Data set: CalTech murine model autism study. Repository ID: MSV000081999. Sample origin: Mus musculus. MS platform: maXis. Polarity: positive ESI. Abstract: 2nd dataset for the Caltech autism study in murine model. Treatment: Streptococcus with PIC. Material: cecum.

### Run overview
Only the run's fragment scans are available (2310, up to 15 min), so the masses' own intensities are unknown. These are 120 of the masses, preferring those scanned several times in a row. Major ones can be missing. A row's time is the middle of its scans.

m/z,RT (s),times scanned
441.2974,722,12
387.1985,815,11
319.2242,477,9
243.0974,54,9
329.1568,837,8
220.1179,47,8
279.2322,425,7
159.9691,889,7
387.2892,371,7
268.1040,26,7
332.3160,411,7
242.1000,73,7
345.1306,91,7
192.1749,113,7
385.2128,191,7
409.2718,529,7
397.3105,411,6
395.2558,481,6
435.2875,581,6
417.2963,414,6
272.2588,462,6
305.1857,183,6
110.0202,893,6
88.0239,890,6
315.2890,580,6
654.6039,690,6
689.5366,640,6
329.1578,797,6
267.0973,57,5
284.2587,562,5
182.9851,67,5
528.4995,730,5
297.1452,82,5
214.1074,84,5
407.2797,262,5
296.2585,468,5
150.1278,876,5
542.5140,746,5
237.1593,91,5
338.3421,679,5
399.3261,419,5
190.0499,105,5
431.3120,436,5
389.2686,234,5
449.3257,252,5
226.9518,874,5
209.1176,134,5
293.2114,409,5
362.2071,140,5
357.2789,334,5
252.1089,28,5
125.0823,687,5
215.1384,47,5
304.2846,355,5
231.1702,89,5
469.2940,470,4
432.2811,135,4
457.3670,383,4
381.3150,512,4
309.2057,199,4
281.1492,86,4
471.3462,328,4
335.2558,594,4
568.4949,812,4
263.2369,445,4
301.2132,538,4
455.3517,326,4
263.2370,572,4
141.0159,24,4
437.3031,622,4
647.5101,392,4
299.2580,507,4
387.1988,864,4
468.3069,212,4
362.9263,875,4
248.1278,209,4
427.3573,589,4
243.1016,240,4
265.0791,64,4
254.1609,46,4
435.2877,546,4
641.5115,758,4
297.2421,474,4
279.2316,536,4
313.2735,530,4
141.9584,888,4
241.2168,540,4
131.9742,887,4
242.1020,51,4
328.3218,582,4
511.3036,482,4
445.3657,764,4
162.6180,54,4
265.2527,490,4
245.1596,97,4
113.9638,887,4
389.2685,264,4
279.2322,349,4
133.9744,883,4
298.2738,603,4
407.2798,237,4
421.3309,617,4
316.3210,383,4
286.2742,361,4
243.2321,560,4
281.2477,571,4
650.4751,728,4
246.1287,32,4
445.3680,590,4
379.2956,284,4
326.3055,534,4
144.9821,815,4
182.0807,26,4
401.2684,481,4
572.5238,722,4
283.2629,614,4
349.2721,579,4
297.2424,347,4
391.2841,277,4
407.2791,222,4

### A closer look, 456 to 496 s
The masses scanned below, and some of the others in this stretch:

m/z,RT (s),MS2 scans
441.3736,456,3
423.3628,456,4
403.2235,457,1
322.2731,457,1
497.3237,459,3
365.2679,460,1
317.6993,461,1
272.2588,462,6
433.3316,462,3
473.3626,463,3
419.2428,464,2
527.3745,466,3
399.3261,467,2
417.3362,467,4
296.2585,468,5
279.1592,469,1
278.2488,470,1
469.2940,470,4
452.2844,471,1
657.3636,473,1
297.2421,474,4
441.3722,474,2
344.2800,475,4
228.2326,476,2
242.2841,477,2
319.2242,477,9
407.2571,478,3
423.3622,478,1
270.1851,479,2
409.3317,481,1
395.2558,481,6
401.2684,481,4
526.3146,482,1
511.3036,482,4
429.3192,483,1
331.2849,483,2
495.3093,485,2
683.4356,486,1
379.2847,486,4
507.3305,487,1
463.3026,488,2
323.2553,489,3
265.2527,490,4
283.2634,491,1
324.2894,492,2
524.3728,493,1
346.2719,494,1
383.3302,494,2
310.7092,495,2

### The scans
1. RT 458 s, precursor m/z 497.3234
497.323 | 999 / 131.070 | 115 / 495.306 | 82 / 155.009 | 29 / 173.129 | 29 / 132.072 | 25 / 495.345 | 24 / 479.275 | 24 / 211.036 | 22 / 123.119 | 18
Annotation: No formula scored well. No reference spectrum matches.

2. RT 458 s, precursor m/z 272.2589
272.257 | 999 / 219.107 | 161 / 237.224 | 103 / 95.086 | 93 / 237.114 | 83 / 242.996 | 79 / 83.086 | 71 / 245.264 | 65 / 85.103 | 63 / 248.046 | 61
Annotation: Tentative composition C16H34NO2+.

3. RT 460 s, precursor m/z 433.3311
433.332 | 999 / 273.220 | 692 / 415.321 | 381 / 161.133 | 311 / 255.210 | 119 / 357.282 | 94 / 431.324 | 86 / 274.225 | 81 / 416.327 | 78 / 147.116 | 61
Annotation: The ion is C27H45O4+. Estimated probability 1.00.
Peak formulas, by exact mass: m/z 147.116 C11H15+; m/z 161.133 C12H17+; m/z 255.210 C19H27+ loss of C8H18O4; m/z 273.220 C19H29O+ loss of C8H16O3; m/z 415.321 C27H43O3+ loss of H2O; m/z 433.332 C27H45O4+ precursor

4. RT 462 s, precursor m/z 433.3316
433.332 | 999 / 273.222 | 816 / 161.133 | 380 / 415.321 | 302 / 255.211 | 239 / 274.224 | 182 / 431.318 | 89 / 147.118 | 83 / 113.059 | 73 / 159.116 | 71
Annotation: The ion is C27H45O4+. Estimated probability 1.00.
Peak formulas, by exact mass: m/z 113.059 C6H9O2+; m/z 147.118 C11H15+; m/z 159.116 C12H15+; m/z 161.133 C12H17+; m/z 255.211 C19H27+ loss of C8H18O4; m/z 273.222 C19H29O+ loss of C8H16O3; m/z 415.321 C27H43O3+ loss of H2O; m/z 433.332 C27H45O4+ precursor

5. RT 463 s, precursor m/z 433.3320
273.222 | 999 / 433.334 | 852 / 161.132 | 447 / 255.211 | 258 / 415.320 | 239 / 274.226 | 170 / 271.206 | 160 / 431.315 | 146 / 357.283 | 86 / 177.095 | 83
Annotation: The ion is C27H45O4+. Estimated probability 1.00.
Peak formulas, by exact mass: m/z 161.132 C12H17+; m/z 255.211 C19H27+ loss of C8H18O4; m/z 271.206 C19H27O+ loss of C8H18O3; m/z 273.222 C19H29O+ loss of C8H16O3; m/z 415.320 C27H43O3+ loss of H2O; m/z 433.334 C27H45O4+ precursor

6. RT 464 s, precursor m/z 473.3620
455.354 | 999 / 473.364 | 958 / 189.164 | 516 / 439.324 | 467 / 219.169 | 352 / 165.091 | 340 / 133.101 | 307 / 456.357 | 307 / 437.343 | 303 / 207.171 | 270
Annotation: The ion is C30H49O4+. Estimated probability 1.00.
Peak formulas, by exact mass: m/z 133.101 C10H13+; m/z 165.091 C10H13O2+; m/z 189.164 C14H21+; m/z 437.343 C30H45O2+ loss of 2 H2O; m/z 439.324 C29H43O3+; m/z 455.354 C30H47O3+ loss of H2O; m/z 473.364 C30H49O4+ precursor
Candidates for C30H48O4 [M+H]+, with the chance of each: Echinocystic acid, CC1(C)CCC2(C(=O)O)C(O)CC3(C)C(=CCC4C5(C)CCC(O)C(C)(C)C5CCC43C)C2C1: 0.07; Triptotriterpenic acid A, CC1(C(=O)O)CC(O)C2(C)CCC3(C)C(=CCC4C5(C)CCC(O)C(C)(C)C5CCC43C)C2C1: 0.04; none of these: 0.89

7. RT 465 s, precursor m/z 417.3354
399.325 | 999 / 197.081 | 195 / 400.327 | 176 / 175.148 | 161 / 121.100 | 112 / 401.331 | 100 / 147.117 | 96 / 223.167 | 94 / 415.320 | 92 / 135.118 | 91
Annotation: The ion is C27H45O3+. Estimated probability 0.99.
Peak formulas, by exact mass: m/z 121.100 C9H13+; m/z 135.118 C10H15+; m/z 147.117 C11H15+; m/z 175.148 C13H19+; m/z 399.325 C27H43O2+ loss of H2O
Candidates, with the chance of each: 3-hydroxy-5-cholestenoic acid, CC(CCCC(C)C1CCC2C3CC=C4CC(O)CCC4(C)C3CCC12C)C(=O)O as [M+H]+: 0.26; 3beta,7beta-Dihydroxy-5beta-cholestan-26-oic acid, CC(CCCC(C)C1CCC2C3C(O)CC4CC(O)CCC4(C)C3CCC12C)C(=O)O as [M+H-H2O]+: 0.06; none of these: 0.68

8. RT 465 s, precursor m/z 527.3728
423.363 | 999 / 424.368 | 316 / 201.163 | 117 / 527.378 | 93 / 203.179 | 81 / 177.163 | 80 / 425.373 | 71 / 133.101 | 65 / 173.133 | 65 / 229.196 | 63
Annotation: The ion is C33H51O5+. Estimated probability 0.97.
Peak formulas, by exact mass: m/z 133.101 C10H13+; m/z 173.133 C13H17+; m/z 177.163 C13H21+; m/z 201.163 C15H21+; m/z 203.179 C15H23+; m/z 229.196 C17H25+; m/z 423.363 C30H47O+ loss of C3H4O4; m/z 527.378 C33H51O5+ precursor

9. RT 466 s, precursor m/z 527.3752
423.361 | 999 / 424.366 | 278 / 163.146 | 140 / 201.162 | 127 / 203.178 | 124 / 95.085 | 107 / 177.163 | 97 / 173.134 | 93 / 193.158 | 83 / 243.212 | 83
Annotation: The ion is C33H51O5+. Estimated probability 0.97.
Peak formulas, by exact mass: m/z 95.085 C7H11+; m/z 173.134 C13H17+; m/z 177.163 C13H21+; m/z 193.158 C13H21O+; m/z 243.212 C18H27+; m/z 423.361 C30H47O+ loss of C3H4O4

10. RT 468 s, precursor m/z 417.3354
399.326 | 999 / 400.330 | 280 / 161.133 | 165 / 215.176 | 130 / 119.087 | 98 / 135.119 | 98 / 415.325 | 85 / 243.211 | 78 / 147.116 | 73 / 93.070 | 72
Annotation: The ion is C27H45O3+. Estimated probability 1.00.
Peak formulas, by exact mass: m/z 93.070 C7H9+; m/z 119.087 C9H11+; m/z 147.116 C11H15+; m/z 161.133 C12H17+; m/z 243.211 C18H27+ loss of C9H18O3; m/z 399.326 C27H43O2+ loss of H2O

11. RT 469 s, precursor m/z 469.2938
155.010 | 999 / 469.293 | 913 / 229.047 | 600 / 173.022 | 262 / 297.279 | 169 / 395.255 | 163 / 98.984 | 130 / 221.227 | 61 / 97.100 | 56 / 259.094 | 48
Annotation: [M+H]+ of LPG O-16:1, C22H45O8P. Estimated probability 0.91.
Peak formulas, by exact mass: m/z 97.100 C7H13+; m/z 98.984 H4O4P+; m/z 155.010 C3H8O5P+; m/z 221.227 C16H29+; m/z 229.047 C6H14O7P+; m/z 259.094 C8H20O7P+; m/z 297.279 C19H37O2+ loss of C3H9O6P; m/z 395.255 C19H40O6P+ loss of C3H6O2; m/z 469.293 C22H46O8P+ precursor

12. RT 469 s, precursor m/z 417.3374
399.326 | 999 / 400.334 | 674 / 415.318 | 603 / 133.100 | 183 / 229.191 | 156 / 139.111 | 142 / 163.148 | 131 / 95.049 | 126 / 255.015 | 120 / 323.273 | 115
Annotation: The ion is C27H45O3+. Estimated probability 0.96.
Peak formulas, by exact mass: m/z 95.049 C6H7O+; m/z 133.100 C10H13+; m/z 139.111 C9H15O+; m/z 163.148 C12H19+; m/z 323.273 C24H35+; m/z 399.326 C27H43O2+ loss of H2O
Candidates for C27H44O3 [M+H]+, with the chance of each: 3-hydroxy-5-cholestenoic acid, CC(CCCC(C)C1CCC2C3CC=C4CC(O)CCC4(C)C3CCC12C)C(=O)O: 0.14; Tacalcitol, C=C1C(=CC=C2CCCC3(C)C2CCC3C(C)CCC(O)C(C)C)CC(O)CC1O: 0.12; none of these: 0.74

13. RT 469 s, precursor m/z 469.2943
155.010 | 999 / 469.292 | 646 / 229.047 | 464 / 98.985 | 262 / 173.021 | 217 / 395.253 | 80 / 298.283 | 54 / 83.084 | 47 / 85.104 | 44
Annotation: [M+H]+ of LPG O-16:1, C22H45O8P. Estimated probability 0.92.
Peak formulas, by exact mass: m/z 98.985 H4O4P+; m/z 155.010 C3H8O5P+; m/z 173.021 C3H10O6P+; m/z 229.047 C6H14O7P+; m/z 395.253 C19H40O6P+ loss of C3H6O2; m/z 469.292 C22H46O8P+ precursor

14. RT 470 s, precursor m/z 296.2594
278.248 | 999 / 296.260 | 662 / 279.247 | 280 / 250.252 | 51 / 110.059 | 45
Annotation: Ion C18H34NO2+, likely [M+H]+ of C18H33NO2; structure open. Estimated probability 0.79.
Peak formulas, by exact mass: m/z 110.059 C6H8NO+ loss of C12H26O; m/z 250.252 C17H32N+ loss of CH2O2; m/z 278.248 C18H32NO+ loss of H2O; m/z 296.260 C18H34NO2+ precursor

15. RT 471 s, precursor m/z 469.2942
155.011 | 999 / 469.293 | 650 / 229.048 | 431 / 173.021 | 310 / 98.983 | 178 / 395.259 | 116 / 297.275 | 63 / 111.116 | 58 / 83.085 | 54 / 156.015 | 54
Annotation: [M+H]+ of LPG O-16:1, C22H45O8P. Estimated probability 0.92.
Peak formulas, by exact mass: m/z 83.085 C6H11+; m/z 111.116 C8H15+; m/z 155.011 C3H8O5P+; m/z 173.021 C3H10O6P+; m/z 395.259 C19H40O6P+ loss of C3H6O2; m/z 469.293 C22H46O8P+ precursor

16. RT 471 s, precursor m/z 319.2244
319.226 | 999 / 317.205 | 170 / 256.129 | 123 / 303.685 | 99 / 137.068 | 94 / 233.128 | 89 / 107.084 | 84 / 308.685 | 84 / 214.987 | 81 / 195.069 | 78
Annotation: The ion is C18H32NaO3+. This ion alone may not settle the call.

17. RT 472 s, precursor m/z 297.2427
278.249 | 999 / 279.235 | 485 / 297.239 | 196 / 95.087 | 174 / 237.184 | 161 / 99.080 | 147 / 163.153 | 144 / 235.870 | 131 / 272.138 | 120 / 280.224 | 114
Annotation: The ion is C18H33O3+. Much of the strong signal is not assigned to this ion.

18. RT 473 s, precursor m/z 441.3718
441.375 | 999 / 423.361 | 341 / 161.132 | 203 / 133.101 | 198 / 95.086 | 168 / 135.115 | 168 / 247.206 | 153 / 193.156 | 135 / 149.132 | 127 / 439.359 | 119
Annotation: The ion is C30H49O2+. Estimated probability 1.00.
Peak formulas, by exact mass: m/z 95.086 C7H11+; m/z 133.101 C10H13+; m/z 149.132 C11H17+; m/z 161.132 C12H17+; m/z 247.206 C17H27O+ loss of C13H22O; m/z 423.361 C30H47O+ loss of H2O; m/z 441.375 C30H49O2+ precursor
Candidates for C30H48O2 [M+H]+, with the chance of each: Soyaspongenol C, CC1(C)C=CC2(C)CCC3(C)C(=CCC4C5(C)CCC(O)C(C)(CO)C5CCC43C)C2C1: 0.43; allobetulone, CC1(C)CCC23CCC4(C)C(CCC5C6(C)CCC(=O)C(C)(C)C6CCC54C)C2C1OC3: 0.14; Canophyllal, CC1C(=O)CCC2C1(C)CCC1C2(C)CCC2(C)C3CC(C)(C)CCC3(C=O)CCC12C: 0.13; CC(=C=O)CCCC1(C)CCC2(C)C3CCC4(C)C(C)C(=O)CCC4C3(C)CCC2(C)C1: 0.05; none of these: 0.25

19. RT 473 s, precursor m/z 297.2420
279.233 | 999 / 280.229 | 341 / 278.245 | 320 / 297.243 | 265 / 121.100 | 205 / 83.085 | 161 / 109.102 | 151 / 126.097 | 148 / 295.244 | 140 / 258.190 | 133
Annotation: The ion is C18H33O3+.

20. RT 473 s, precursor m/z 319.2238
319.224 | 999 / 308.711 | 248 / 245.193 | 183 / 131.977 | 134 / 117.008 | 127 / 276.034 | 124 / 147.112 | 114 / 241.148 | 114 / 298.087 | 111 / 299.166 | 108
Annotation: The ion is C18H32NaO3+. This ion alone may not settle the call. Much of the strong signal is not assigned to this ion.

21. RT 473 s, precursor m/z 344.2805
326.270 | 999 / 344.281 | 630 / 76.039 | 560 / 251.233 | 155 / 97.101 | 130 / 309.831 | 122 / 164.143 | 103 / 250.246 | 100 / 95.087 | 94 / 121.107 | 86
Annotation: The ion is C19H38NO4+. Estimated probability 0.98.
Peak formulas, by exact mass: m/z 76.039 C2H6NO2+; m/z 95.087 C7H11+; m/z 97.101 C7H13+; m/z 164.143 C11H18N+; m/z 326.270 C19H36NO3+ loss of H2O; m/z 344.281 C19H38NO4+ precursor

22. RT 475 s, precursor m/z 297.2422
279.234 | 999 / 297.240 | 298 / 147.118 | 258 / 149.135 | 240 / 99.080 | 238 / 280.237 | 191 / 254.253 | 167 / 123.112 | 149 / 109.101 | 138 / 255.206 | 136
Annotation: The ion is C18H33O3+.

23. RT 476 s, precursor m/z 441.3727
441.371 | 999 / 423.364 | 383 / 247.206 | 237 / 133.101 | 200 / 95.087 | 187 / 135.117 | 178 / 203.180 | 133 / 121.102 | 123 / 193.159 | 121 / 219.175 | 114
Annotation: C30H48O2, [M+H]+: Soyaspongenol C or an isomer (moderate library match). C1CC(O)C(C)(CO)C2CCC3(C)C(CC=C4C5CC(C)(C)C=CC5(C)CCC43C)C12C. Belongs to Lipids and lipid-like molecules > Prenol lipids.
Peak formulas, by exact mass: m/z 121.102 C9H13+; m/z 133.101 C10H13+; m/z 135.117 C10H15+; m/z 203.180 C15H23+; m/z 219.175 C15H23O+; m/z 247.206 C17H27O+ loss of C13H22O; m/z 423.364 C30H47O+ loss of H2O; m/z 441.371 C30H49O2+ precursor

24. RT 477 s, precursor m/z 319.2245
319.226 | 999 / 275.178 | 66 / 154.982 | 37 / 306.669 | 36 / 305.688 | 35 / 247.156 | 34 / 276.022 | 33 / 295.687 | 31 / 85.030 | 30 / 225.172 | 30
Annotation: The ion is C18H32NaO3+. This ion alone may not settle the call.

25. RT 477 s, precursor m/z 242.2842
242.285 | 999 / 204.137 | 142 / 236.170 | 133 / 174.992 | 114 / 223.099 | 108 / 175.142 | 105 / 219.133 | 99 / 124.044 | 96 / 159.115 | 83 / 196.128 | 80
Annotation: Tentative composition C16H36N+.

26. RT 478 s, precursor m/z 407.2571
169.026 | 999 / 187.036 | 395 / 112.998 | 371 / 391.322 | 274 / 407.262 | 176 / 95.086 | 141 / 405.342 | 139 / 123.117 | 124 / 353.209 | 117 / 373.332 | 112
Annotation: Low-mass fragments fit 123.117 C9H15+, 95.086 C7H11+. No formula scored well. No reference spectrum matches.

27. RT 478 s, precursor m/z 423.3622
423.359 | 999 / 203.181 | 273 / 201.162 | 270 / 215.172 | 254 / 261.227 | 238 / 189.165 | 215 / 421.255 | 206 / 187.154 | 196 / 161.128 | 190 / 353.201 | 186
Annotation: Tentative composition C30H47O+. Much of the strong signal is not assigned to this ion.

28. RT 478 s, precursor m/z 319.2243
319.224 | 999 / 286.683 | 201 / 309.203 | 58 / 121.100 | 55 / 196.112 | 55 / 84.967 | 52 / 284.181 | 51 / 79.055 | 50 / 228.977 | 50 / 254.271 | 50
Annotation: The ion is C18H32NaO3+. This ion alone may not settle the call.

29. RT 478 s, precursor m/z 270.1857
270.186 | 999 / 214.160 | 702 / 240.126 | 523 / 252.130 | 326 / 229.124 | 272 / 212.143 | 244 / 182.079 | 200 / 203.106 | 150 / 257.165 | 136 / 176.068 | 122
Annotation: Tentative composition C18H24NO+.

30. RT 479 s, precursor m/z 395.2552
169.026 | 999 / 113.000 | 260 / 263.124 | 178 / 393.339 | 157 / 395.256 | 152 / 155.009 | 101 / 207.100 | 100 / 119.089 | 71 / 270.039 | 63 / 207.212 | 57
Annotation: Tentative composition C19H40O6P+. Estimated probability 0.58.
Peak formulas, by exact mass: m/z 113.000 CH6O4P+; m/z 169.026 C4H10O5P+; m/z 207.100 C12H15O3+; m/z 207.212 C15H27+; m/z 395.256 C19H40O6P+ precursor

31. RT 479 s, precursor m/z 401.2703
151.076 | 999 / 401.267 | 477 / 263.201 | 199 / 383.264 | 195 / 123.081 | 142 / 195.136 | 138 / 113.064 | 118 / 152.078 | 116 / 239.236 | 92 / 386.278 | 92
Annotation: Ion C25H37O4+, likely [M+H]+ of C25H36O4; structure open. Estimated probability 0.73.
Peak formulas, by exact mass: m/z 123.081 C8H11O+; m/z 151.076 C9H11O2+; m/z 239.236 C16H31O+ loss of C9H6O3; m/z 263.201 C17H27O2+ loss of C8H10O2; m/z 401.267 C25H37O4+ precursor
Candidates for C25H36O4 [M+H]+, with the chance of each: 11'-carboxy-gamma-tocotrienol, CC(=CCCC1(C)CCc2cc(O)c(C)c(C)c2O1)CCC=C(C)CCC(=O)O: 0.37; none of these: 0.63

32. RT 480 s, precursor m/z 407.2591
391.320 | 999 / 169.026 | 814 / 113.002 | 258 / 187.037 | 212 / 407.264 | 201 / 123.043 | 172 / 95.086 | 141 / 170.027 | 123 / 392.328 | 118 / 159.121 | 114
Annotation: Low-mass fragments fit 95.086 C7H11+. No formula scored well. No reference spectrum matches.

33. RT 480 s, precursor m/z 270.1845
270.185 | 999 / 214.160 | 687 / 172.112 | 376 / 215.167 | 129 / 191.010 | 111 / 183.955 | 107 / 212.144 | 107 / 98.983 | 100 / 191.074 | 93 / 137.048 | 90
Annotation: Ion C18H24NO+, likely [M+H]+ of C18H23NO; structure open. Estimated probability 0.88.
Peak formulas, by exact mass: m/z 172.112 C12H14N+ loss of C6H10O; m/z 212.144 C15H18N+ loss of C3H6O; m/z 214.160 C15H20N+ loss of C3H4O; m/z 270.185 C18H24NO+ precursor

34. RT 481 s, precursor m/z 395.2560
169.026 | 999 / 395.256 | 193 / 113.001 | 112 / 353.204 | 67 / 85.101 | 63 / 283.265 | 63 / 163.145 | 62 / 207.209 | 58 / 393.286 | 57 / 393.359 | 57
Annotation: Tentative composition C19H40O6P+. Estimated probability 0.57.
Peak formulas, by exact mass: m/z 85.101 C6H13+; m/z 169.026 C4H10O5P+; m/z 207.209 C15H27+; m/z 283.265 C18H35O2+ loss of CH5O4P; m/z 395.256 C19H40O6P+ precursor

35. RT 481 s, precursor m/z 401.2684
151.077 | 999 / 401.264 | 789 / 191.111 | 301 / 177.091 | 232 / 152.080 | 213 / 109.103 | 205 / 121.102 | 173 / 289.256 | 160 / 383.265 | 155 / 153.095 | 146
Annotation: Low-mass fragments fit 121.102 C9H13+. No formula scored well. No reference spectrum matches.

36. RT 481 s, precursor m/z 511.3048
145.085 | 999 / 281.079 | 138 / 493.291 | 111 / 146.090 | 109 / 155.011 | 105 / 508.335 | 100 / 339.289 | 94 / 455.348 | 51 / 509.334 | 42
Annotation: Tentative composition C24H48O9P+.
Peak formulas, by exact mass: m/z 145.085 C7H13O3+; m/z 155.011 C3H8O5P+; m/z 339.289 C21H39O3+ loss of C3H9O6P; m/z 493.291 C24H46O8P+ loss of H2O

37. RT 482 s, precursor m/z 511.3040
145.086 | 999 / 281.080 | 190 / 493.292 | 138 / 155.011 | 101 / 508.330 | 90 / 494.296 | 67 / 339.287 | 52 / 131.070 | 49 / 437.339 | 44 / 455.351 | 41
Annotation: Tentative composition C24H48O9P+.
Peak formulas, by exact mass: m/z 131.070 C6H11O3+; m/z 145.086 C7H13O3+; m/z 155.011 C3H8O5P+; m/z 339.287 C21H39O3+ loss of C3H9O6P; m/z 493.292 C24H46O8P+ loss of H2O

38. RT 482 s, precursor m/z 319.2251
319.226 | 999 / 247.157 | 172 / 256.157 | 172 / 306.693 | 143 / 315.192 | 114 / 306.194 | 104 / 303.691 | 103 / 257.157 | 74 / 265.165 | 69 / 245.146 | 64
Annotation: Tentative composition C18H32NaO3+. This ion alone may not settle the call.

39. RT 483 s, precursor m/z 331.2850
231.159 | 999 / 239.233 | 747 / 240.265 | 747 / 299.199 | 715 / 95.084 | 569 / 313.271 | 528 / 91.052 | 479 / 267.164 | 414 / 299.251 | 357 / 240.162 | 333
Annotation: Tentative composition C19H39O4+. Much of the strong signal is not assigned to this ion.

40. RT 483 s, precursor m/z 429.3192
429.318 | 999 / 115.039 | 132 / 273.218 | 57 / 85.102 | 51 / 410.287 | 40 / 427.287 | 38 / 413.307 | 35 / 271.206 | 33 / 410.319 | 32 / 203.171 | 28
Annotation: Low-mass fragments fit 115.039 C5H7O3+, 85.102 C6H13+. No formula scored well. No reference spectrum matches.

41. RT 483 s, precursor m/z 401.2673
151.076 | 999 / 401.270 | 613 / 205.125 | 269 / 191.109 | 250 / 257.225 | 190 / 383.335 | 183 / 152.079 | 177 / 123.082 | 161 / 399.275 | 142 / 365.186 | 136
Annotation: The ion is C23H38NaO4+. This ion alone may not settle the call.

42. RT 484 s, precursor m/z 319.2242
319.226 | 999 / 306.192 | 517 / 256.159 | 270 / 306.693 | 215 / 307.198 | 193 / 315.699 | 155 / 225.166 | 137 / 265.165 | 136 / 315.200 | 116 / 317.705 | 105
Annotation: Tentative composition C18H32NaO3+. This ion alone may not settle the call. Much of the strong signal is not assigned to this ion.

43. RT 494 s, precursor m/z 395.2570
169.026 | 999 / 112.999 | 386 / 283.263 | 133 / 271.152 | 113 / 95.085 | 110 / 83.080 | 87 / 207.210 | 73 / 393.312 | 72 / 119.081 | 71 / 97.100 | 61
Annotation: Low-mass fragments fit 119.081 C4H11N2O2+, 97.100 C7H13+. No formula scored well. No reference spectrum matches.

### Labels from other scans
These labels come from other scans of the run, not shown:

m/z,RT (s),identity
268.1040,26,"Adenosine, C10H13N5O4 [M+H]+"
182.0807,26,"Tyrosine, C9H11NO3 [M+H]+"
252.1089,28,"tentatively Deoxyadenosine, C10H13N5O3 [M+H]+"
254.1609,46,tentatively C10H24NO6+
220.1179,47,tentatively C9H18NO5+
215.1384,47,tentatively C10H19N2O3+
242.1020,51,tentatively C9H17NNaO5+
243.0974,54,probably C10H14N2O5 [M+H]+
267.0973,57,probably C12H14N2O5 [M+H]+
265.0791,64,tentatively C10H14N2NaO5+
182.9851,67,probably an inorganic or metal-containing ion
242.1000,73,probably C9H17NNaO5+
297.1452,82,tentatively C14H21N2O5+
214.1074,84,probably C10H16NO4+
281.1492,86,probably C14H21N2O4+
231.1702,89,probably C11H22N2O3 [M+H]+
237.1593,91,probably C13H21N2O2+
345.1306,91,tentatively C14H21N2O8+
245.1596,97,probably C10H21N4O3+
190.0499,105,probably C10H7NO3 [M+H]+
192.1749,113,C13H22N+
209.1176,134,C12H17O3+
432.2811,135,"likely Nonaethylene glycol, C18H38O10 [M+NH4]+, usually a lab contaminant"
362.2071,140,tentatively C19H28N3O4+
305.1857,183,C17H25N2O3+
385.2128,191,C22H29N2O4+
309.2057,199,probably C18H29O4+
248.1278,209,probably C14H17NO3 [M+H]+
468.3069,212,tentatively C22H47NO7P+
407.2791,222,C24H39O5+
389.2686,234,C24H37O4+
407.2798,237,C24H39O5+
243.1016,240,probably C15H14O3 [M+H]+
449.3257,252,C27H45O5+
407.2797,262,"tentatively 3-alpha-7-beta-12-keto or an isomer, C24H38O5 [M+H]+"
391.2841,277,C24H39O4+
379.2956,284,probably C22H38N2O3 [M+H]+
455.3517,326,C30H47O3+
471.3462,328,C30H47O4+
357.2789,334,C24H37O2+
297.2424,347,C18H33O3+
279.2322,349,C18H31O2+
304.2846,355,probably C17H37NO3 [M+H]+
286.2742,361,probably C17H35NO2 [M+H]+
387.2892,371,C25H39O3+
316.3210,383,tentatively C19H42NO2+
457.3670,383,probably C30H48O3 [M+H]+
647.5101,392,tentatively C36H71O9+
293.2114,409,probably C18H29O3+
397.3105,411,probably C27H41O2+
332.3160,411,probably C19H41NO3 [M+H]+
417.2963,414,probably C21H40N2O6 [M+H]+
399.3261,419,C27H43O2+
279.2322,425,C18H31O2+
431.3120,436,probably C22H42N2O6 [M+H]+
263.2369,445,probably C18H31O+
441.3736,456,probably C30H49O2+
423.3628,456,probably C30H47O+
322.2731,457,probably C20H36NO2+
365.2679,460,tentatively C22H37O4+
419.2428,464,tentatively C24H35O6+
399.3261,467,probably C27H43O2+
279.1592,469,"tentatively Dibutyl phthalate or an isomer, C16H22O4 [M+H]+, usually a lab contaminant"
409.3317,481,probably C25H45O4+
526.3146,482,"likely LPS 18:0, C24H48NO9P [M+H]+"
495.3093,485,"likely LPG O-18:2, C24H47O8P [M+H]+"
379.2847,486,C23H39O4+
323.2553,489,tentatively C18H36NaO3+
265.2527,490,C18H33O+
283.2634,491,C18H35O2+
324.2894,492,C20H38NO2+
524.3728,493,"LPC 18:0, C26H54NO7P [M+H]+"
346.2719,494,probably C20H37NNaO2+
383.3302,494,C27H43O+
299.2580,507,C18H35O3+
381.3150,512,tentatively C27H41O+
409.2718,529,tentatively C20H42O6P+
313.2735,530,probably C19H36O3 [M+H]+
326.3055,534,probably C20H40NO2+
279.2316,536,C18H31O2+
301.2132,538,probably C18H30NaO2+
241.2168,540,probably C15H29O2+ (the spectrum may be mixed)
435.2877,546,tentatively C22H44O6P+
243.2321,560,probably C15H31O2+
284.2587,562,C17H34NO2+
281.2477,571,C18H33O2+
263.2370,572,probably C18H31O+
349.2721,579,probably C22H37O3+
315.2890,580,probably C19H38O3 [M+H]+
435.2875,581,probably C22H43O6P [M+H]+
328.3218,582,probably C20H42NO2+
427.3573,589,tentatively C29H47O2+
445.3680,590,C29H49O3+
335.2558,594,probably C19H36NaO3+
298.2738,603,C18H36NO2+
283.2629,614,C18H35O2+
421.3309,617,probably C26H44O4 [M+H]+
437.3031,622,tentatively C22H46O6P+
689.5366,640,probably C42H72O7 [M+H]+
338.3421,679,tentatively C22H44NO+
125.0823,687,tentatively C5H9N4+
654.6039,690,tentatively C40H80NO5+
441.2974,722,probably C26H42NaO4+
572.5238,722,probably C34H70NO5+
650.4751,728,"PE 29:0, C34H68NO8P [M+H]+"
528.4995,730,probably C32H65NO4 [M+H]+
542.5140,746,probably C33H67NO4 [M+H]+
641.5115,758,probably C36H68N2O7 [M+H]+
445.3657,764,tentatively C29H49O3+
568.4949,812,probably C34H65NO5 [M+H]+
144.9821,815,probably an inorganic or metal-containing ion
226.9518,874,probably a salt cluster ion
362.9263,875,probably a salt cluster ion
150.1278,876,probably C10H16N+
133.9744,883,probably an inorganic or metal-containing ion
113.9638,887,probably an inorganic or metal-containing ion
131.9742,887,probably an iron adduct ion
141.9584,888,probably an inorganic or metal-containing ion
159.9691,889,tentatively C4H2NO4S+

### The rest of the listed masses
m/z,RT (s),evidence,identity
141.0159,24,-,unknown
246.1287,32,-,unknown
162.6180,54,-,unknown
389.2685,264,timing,probably [M+H-H2O]+ of the molecule that gives 407.2797 (tentatively 3-alpha-7-beta-12-keto or an isomer)
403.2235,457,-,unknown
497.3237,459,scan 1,unknown
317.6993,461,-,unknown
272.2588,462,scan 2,tentatively C16H34NO2+
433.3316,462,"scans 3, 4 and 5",C27H45O4+
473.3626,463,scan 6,C30H49O4+
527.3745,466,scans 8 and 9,C33H51O5+
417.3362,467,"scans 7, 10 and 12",C27H45O3+
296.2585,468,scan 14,probably C18H33NO2 [M+H]+
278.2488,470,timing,probably [M+H-H2O]+ of the molecule that gives 296.2585 (C18H33NO2)
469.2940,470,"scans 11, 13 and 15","LPG O-16:1, C22H45O8P [M+H]+"
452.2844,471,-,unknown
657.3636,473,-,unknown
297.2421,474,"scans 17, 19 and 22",probably C18H33O3+ (the spectrum may be mixed)
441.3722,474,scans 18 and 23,"tentatively Soyaspongenol C or an isomer, C30H48O2 [M+H]+"
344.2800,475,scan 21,C19H38NO4+
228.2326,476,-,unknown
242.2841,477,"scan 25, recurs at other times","tentatively C16H36N+ (perhaps background, or a peak's tail)"
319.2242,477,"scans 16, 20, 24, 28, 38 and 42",probably C18H32NaO3+
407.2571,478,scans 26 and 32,unknown
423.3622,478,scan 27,tentatively C30H47O+ (the spectrum may be mixed)
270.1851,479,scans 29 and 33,probably C18H23NO [M+H]+
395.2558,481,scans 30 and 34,tentatively C19H40O6P+
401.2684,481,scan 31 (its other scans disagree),probably C25H36O4 [M+H]+
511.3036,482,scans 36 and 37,tentatively C24H48O9P+
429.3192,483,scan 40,unknown
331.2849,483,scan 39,tentatively C19H39O4+ (the spectrum may be mixed)
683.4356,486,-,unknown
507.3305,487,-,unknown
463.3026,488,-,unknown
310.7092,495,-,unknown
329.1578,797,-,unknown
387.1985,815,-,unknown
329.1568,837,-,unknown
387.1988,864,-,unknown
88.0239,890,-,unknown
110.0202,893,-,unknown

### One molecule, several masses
- At 262 s, 2 masses probably come from one molecule, tentatively 3-alpha-7-beta-12-keto or an isomer (C24H38O5): 407.2797 [M+H]+ and 389.2685 [M+H-H2O]+.
- At 468 s, 2 masses probably come from one molecule, C18H33NO2: 296.2585 [M+H]+ and 278.2488 [M+H-H2O]+.